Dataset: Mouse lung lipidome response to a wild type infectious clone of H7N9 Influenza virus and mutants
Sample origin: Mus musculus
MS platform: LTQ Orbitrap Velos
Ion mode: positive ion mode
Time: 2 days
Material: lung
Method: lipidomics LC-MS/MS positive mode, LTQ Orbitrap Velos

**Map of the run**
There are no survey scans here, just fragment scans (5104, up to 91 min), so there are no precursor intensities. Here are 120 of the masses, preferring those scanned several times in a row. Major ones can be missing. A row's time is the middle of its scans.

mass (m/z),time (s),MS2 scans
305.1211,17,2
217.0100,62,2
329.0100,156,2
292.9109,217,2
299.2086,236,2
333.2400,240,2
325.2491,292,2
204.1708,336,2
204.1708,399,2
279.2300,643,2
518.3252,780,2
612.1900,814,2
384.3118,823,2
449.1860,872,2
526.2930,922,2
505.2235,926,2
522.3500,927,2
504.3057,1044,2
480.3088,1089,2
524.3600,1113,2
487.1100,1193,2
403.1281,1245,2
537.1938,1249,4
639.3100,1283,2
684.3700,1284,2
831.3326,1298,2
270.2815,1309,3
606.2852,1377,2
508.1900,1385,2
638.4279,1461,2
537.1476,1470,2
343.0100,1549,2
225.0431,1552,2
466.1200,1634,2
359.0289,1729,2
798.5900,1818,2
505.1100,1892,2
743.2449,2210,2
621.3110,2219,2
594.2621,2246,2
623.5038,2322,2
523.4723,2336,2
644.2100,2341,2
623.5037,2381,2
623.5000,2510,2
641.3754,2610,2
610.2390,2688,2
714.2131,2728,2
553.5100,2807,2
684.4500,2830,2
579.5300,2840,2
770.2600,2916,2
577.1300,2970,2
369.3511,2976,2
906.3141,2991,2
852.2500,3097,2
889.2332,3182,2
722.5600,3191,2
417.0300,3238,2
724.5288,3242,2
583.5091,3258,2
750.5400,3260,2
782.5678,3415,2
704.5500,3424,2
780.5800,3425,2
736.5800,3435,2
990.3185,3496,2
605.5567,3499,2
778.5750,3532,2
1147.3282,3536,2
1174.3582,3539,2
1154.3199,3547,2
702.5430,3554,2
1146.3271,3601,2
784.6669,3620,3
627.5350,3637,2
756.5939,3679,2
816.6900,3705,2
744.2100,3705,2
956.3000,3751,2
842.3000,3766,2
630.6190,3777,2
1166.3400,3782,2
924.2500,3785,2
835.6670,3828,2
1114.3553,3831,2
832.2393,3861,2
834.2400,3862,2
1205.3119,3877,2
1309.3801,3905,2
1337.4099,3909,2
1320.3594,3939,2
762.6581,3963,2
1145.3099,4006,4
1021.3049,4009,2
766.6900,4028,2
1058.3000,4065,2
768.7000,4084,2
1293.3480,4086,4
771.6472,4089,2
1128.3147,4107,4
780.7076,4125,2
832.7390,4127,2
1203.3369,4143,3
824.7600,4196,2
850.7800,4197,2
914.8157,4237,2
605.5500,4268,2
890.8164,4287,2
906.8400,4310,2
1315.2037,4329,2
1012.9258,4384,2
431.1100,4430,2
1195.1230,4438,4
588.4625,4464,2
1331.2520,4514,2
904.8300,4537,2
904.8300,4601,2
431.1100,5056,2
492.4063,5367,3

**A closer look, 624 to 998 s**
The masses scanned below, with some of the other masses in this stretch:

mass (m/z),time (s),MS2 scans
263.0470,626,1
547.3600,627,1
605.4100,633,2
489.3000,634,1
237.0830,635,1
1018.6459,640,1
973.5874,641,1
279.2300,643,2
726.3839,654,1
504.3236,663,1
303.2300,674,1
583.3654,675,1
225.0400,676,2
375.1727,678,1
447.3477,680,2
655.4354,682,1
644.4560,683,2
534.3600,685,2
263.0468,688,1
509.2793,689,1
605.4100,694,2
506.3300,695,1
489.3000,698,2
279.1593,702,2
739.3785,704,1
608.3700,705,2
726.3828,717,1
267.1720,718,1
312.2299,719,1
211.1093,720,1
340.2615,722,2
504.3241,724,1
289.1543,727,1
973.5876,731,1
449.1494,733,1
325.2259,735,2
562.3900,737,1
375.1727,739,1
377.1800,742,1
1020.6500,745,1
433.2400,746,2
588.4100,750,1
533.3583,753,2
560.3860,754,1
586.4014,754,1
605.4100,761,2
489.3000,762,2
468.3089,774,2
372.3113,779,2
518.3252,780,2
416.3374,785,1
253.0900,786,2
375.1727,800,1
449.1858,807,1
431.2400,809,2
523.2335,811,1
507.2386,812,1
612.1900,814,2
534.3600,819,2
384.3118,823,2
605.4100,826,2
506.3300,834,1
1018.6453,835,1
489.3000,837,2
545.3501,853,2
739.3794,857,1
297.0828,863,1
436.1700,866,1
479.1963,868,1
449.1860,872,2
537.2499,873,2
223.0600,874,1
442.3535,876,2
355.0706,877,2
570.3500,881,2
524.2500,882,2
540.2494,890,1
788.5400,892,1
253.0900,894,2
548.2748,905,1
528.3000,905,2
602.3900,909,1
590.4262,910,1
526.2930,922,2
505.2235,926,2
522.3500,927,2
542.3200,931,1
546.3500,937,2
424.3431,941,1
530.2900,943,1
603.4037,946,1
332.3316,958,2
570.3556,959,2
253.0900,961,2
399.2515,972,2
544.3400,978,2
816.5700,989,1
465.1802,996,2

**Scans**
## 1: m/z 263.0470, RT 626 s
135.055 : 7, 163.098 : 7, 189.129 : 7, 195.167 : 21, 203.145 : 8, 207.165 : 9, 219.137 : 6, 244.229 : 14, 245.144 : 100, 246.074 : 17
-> Tentative composition C13H12O4P+. A better scan would help confirm this. Much of the strong signal is not assigned to this ion.

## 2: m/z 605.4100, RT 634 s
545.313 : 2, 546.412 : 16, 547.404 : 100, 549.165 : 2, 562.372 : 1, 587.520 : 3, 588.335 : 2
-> Tentative formulas, best first: C41H53N2O2+, score 0.14.

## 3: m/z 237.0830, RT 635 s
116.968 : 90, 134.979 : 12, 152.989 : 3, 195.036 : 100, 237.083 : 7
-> Likely inorganic or metal-containing ion.

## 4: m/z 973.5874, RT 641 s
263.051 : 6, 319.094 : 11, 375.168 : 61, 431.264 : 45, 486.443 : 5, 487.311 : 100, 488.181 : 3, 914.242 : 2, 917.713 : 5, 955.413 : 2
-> Tentative composition C58H87O8P2+. Another ion of the same compound would help confirm this.

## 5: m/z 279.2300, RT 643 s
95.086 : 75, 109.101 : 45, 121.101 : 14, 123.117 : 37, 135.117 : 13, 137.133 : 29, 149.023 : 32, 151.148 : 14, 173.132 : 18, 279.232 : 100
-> Probably FA 18:3, C18H30O2, as [M+H]+.
Annotated peaks:
279.232 C18H31O2+ (precursor)
151.148 C11H19+
137.133 C10H17+
135.117 C10H15+
123.117 C9H15+
121.101 C9H13+
109.101 C8H13+
95.086 C7H11+

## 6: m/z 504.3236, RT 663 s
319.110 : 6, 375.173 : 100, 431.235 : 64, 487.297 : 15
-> Tentative composition C29H47NO4P+.
Possible structures for C29H43O4P [M+NH4]+ (probability):
CC(C)(C)c1cc2c(c(C(C)(C)C)c1)OP(=O)(O)Oc1c(cc(C(C)(C)C)cc1C(C)(C)C)C2 (0.39)
not listed (0.61)
Annotated peaks:
487.297 C29H44O4P+ loss of NH3
431.235 C25H36O4P+ loss of C4H11N
375.173 C21H28O4P+
319.110 C17H20O4P+

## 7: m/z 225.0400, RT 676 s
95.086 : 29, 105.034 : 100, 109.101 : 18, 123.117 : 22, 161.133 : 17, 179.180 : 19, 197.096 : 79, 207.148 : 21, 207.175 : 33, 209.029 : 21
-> No confident match or formula.

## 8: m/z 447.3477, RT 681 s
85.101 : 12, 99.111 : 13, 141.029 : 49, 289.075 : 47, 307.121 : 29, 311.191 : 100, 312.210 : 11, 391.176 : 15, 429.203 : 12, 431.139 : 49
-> Tentative composition C28H47O4+. A better scan would help confirm this. Much of the strong signal is not assigned to this ion.

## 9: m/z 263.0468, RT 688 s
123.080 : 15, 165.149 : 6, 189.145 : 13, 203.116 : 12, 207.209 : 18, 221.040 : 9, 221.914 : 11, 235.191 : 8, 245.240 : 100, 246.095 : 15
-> Tentative composition C13H12O4P+. A better scan would help confirm this. Much of the strong signal is not assigned to this ion.

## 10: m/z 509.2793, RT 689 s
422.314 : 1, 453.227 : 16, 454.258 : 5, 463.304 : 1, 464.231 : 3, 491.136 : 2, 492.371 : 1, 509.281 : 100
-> Composition C29H43NaO4P+; not identified further. Another ion of the same compound would help confirm this.

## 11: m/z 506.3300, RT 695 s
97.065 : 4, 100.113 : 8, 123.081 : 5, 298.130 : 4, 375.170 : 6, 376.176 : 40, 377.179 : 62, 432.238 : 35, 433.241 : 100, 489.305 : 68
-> Precursor loses NH3 to 489.305. Low-mass fragments fit 100.113 C6H14N+. Tentative formulas, best first: C23H49NNaO9+, score 0.16.

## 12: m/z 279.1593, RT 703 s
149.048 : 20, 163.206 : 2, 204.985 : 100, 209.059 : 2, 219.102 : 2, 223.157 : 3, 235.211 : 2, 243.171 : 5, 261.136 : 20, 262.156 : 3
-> Composition C16H23O4+; not identified further. A better scan would help confirm this. Much of the strong signal is not assigned to this ion.

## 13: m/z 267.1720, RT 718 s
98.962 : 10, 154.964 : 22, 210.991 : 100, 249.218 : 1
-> Tentative composition C12H28O4P+. Much of the strong signal is not assigned to this ion.

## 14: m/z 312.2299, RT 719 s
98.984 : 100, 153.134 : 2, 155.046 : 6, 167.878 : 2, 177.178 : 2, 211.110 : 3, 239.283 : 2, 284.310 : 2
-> C14H35NO4P+; most likely C14H31O4P as [M+NH4]+. No structure assigned. Class: Organic phosphoric acids and derivatives.
Possible structures for C14H31O4P [M+NH4]+ (probability):
dibutyl hexyl phosphate, CCCCCCOP(=O)(OCCCC)OCCCC (0.11)
butyl ethyl octyl phosphate, CCCCCCCCOP(=O)(OCC)OCCCC (0.04)
not listed (0.85)
Annotated peaks:
155.046 C4H12O4P+
98.984 H4O4P+

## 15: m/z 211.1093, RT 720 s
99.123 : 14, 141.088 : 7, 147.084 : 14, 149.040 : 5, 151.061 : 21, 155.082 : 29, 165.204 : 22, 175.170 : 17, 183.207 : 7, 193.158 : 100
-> Tentative composition C8H20O4P+. A better scan would help confirm this. Much of the strong signal is not assigned to this ion.

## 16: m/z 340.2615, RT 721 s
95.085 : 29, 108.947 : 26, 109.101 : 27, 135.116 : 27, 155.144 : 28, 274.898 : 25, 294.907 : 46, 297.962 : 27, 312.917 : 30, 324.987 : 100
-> Low-mass fragments fit 155.144 C10H19O+, 109.101 C8H13+, 95.085 C7H11+.

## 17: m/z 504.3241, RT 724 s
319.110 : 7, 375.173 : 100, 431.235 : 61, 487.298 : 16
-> Tentative composition C29H47NO4P+.
Possible structures for C29H43O4P [M+NH4]+ (probability):
CC(C)(C)c1cc2c(c(C(C)(C)C)c1)OP(=O)(O)Oc1c(cc(C(C)(C)C)cc1C(C)(C)C)C2 (0.39)
not listed (0.61)
Annotated peaks:
487.298 C29H44O4P+ loss of NH3
431.235 C25H36O4P+ loss of C4H11N
375.173 C21H28O4P+
319.110 C17H20O4P+

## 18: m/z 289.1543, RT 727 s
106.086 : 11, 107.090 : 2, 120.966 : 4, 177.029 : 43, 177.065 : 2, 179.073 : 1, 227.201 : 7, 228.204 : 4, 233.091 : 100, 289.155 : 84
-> C12H27NaO4P+; most likely C12H27O4P as [M+Na]+. No structure assigned. Class: Organic phosphoric acids and derivatives.
Possible structures for C12H27O4P [M+Na]+ (probability):
Triisobutyl phosphate, CC(C)COP(=O)(OCC(C)C)OCC(C)C (0.26)
Tributyl phosphate, CCCCOP(=O)(OCCCC)OCCCC (0.25)
not listed (0.49)
Annotated peaks:
289.155 C12H27NaO4P+ (precursor)
233.091 C8H19NaO4P+ loss of C4H8
177.029 C4H11NaO4P+

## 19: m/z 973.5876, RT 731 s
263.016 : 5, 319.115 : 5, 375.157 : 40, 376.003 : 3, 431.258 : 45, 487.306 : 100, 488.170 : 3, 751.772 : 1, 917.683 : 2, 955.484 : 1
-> Tentative composition C58H87O8P2+. Another ion of the same compound would help confirm this.

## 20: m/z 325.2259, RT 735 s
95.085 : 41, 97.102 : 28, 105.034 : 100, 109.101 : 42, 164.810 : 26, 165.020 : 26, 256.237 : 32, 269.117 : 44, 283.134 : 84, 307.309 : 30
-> Low-mass fragments fit 109.101 C8H13+, 97.102 C7H13+, 95.085 C7H11+.

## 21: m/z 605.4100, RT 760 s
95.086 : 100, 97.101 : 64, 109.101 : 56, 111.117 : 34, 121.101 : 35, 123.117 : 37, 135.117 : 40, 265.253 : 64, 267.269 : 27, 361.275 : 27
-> Low-mass fragments fit 135.117 C10H15+, 123.117 C9H15+, 121.101 C9H13+, 111.117 C8H15+, 109.101 C8H13+, 97.101 C7H13+, 95.086 C7H11+.

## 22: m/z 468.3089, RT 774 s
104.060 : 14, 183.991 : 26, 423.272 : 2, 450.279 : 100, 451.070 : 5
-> Composition C22H47NO7P+; not identified further. A better scan would help confirm this. Much of the strong signal is not assigned to this ion.

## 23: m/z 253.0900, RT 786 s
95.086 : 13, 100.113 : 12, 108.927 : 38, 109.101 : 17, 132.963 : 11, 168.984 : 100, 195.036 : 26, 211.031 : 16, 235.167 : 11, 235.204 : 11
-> Low-mass fragments fit 109.101 C8H13+, 95.086 C7H11+.

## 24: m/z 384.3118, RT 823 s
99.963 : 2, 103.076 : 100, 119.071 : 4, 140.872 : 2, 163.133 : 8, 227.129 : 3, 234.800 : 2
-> Tentative formulas, best first: C22H42NO4+, score 0.59. The first would be C22H41NO4 as [M+H]+. Assuming C22H42NO4+: fragment formulas: 163.133 C8H19O3+, 119.071 C5H11O3+, 103.076 C5H11O2+.

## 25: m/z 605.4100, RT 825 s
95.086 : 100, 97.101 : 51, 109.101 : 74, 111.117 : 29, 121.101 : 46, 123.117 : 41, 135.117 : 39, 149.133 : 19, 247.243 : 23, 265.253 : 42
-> Low-mass fragments fit 149.133 C11H17+, 135.117 C10H15+, 123.117 C9H15+, 121.101 C9H13+, 111.117 C8H15+, 109.101 C8H13+, 97.101 C7H13+, 95.086 C7H11+.

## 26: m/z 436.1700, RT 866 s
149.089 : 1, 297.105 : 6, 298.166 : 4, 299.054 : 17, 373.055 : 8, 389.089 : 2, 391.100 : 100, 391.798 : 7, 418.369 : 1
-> Tentative formulas, best first: C16H32NNaO9P+, score 0.12.

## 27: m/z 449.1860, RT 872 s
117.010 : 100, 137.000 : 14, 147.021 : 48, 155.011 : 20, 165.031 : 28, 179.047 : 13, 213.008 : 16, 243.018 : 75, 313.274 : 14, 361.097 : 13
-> Tentative composition C20H35O7P2+.
Annotated peaks:
361.097 C15H23O6P2+ loss of C5H12O
243.018 C6H13O6P2+
213.008 C5H11O5P2+
179.047 C6H12O4P+
165.031 C5H10O4P+
147.021 C5H8O3P+
137.000 C3H6O4P+

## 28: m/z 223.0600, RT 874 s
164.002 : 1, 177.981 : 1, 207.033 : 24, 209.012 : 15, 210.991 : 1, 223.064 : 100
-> Likely siloxane background ion.

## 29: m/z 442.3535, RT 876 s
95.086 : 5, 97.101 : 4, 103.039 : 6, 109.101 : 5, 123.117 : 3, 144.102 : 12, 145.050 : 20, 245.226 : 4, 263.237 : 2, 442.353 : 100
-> Tentative composition C25H48NO5+.
Annotated peaks:
442.353 C25H48NO5+ (precursor)
263.237 C18H31O+
145.050 C6H9O4+
144.102 C7H14NO2+
123.117 C9H15+
109.101 C8H13+
103.039 C4H7O3+
97.101 C7H13+
95.086 C7H11+

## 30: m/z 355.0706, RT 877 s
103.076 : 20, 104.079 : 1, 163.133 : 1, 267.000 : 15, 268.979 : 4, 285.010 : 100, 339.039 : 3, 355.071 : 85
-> Likely siloxane background ion.

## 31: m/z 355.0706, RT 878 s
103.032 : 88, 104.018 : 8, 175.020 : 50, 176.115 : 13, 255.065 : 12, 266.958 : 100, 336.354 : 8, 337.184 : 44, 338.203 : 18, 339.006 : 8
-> Likely siloxane background ion. A better scan would help confirm this.

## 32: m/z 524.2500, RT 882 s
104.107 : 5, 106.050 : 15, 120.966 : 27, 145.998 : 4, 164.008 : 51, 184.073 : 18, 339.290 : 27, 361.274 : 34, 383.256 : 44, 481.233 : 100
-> Low-mass fragments fit 106.050 C3H8NO3+, 104.107 C5H14NO+.

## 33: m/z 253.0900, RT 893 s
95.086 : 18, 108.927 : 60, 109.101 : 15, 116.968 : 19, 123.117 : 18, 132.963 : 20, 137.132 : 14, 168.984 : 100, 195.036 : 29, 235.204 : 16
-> Low-mass fragments fit 123.117 C9H15+, 109.101 C8H13+, 95.086 C7H11+.

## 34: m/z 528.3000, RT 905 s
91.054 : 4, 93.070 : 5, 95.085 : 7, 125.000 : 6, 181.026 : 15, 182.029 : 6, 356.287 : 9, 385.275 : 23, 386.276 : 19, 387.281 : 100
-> Precursor loses C2H8NO4P to 387.281. Low-mass fragments fit 95.085 C7H11+.

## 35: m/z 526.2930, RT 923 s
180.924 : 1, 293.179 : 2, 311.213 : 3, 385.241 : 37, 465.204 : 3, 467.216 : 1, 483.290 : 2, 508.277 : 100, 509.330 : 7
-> Composition C27H45NO7P+; not identified further. A better scan would help confirm this.

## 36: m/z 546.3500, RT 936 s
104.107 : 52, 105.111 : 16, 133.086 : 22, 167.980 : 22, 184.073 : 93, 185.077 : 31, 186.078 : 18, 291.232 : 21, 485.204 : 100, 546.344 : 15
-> Low-mass fragments fit 133.086 C6H13O3+, 104.107 C5H14NO+. Possible markers: 133.086 (polyethylene glycol unit), 104.107 (choline).

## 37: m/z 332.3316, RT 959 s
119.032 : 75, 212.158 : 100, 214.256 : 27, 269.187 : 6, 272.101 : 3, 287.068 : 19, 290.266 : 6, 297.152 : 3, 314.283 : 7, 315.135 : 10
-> Composition C23H42N+; not identified further. A better scan would help confirm this. Much of the strong signal is not assigned to this ion.

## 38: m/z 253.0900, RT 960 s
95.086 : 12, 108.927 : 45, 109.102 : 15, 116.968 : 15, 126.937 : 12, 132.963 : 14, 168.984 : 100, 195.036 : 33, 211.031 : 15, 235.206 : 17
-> Low-mass fragments fit 109.102 C8H13+, 95.086 C7H11+.

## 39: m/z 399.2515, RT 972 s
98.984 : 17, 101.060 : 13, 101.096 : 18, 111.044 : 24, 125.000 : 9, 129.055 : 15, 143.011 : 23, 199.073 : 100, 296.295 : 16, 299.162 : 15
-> [M+H]+ of C18H39O7P; probably Tri(butoxyethyl)phosphate, CCCCOCCOP(=O)(OCCOCCCC)OCCOCCCC or a near isomer. Class: Organic phosphoric acids and derivatives.
Possible structures for C18H39O7P [M+H]+ (probability):
Tri(butoxyethyl)phosphate, CCCCOCCOP(=O)(OCCOCCCC)OCCOCCCC (0.45)
not listed (0.55)
Annotated peaks:
299.162 C12H28O6P+
199.073 C6H16O5P+
143.011 C2H8O5P+
129.055 C6H9O3+
125.000 C2H6O4P+
111.044 C6H7O2+
101.096 C6H13O+
101.060 C5H9O2+
98.984 H4O4P+

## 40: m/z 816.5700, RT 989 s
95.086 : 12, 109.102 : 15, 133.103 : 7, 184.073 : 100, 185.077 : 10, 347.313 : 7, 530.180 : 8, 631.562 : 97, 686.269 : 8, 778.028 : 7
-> Low-mass fragments fit 109.102 C8H13+, 95.086 C7H11+.

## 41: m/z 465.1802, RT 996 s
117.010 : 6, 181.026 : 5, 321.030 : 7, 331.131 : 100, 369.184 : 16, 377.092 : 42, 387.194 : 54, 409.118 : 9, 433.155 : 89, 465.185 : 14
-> Precursor loses CH4O to 433.155. Tentative formulas, best first: C20H35O8P2+, score 0.60. The first would be C20H34O8P2 as [M+H]+. Assuming C20H35O8P2+: peaks explained: 433.155 C19H31O7P2+, 409.118 C16H27O8P2+, 377.092 C15H23O7P2+, 369.184 C19H30O5P+, 321.030 C11H15O7P2+, 181.026 C5H10O5P+.

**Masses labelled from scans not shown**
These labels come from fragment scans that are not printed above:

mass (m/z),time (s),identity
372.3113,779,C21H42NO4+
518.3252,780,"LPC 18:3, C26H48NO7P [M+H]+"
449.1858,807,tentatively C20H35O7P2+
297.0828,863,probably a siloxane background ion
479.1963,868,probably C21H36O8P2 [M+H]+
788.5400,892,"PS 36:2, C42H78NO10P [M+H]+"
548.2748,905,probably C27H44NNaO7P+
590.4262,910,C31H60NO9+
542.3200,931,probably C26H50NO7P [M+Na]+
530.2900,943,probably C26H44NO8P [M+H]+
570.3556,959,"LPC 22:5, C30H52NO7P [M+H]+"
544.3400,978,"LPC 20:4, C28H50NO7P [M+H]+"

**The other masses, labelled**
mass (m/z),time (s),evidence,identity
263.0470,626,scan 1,tentatively C13H12O4P+ (the spectrum may be mixed)
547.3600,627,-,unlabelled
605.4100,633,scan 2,unlabelled
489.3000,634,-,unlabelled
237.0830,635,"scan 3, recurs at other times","probably an inorganic or metal-containing ion (perhaps background, or a peak's tail)"
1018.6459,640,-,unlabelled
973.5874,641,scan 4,tentatively C58H87O8P2+
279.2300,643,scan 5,"likely FA 18:3, C18H30O2 [M+H]+"
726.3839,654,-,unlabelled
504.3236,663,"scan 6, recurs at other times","tentatively C29H47NO4P+ (perhaps background, or a peak's tail)"
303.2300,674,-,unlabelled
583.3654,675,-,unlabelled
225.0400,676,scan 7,unlabelled
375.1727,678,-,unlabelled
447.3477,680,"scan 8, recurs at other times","tentatively C28H47O4+ (the spectrum may be mixed) (perhaps background, or a peak's tail)"
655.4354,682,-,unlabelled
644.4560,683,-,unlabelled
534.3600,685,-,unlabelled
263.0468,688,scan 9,tentatively C13H12O4P+ (the spectrum may be mixed)
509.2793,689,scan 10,probably C29H43NaO4P+
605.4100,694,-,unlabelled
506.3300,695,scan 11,unlabelled
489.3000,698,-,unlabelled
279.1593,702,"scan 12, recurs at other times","probably C16H23O4+ (the spectrum may be mixed) (perhaps background, or a peak's tail)"
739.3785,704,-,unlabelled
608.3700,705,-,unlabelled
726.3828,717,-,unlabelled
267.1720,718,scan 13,tentatively C12H28O4P+ (the spectrum may be mixed)
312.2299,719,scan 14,probably C14H31O4P [M+NH4]+
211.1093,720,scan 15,tentatively C8H20O4P+ (the spectrum may be mixed)
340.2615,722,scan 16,unlabelled
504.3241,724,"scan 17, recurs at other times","tentatively C29H47NO4P+ (perhaps background, or a peak's tail)"
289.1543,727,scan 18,probably C12H27O4P [M+Na]+
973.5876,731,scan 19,tentatively C58H87O8P2+
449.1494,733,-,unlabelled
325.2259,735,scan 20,unlabelled
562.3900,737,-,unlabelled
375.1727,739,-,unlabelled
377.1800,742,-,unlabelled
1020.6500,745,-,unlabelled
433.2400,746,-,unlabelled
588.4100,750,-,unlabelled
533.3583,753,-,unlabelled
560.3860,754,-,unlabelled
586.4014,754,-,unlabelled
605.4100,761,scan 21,unlabelled
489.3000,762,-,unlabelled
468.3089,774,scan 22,probably C22H47NO7P+ (the spectrum may be mixed)
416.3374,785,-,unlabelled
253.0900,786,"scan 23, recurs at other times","unlabelled (perhaps background, or a peak's tail)"
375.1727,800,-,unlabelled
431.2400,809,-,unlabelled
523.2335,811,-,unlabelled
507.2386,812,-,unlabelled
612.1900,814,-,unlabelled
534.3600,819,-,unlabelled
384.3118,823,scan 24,unlabelled
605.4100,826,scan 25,unlabelled
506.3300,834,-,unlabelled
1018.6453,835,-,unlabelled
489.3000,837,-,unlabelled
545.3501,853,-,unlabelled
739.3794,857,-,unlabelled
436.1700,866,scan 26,unlabelled
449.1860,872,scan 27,tentatively C20H35O7P2+
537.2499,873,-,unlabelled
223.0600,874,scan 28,probably a siloxane background ion
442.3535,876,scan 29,tentatively C25H48NO5+
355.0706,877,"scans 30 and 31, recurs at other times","probably a siloxane background ion (perhaps background, or a peak's tail)"
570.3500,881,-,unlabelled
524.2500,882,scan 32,unlabelled
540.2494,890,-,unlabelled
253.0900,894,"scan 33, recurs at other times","unlabelled (perhaps background, or a peak's tail)"
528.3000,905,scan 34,unlabelled
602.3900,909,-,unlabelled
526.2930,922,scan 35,probably C27H45NO7P+
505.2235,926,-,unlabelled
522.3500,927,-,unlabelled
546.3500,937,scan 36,unlabelled
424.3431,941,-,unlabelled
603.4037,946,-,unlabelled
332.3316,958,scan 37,probably C23H42N+ (the spectrum may be mixed)
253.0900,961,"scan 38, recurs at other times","unlabelled (perhaps background, or a peak's tail)"
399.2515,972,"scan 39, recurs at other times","likely Tri(butoxyethyl)phosphate or an isomer, C18H39O7P [M+H]+, usually a lab contaminant (perhaps background, or a peak's tail)"
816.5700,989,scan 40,unlabelled
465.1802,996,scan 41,unlabelled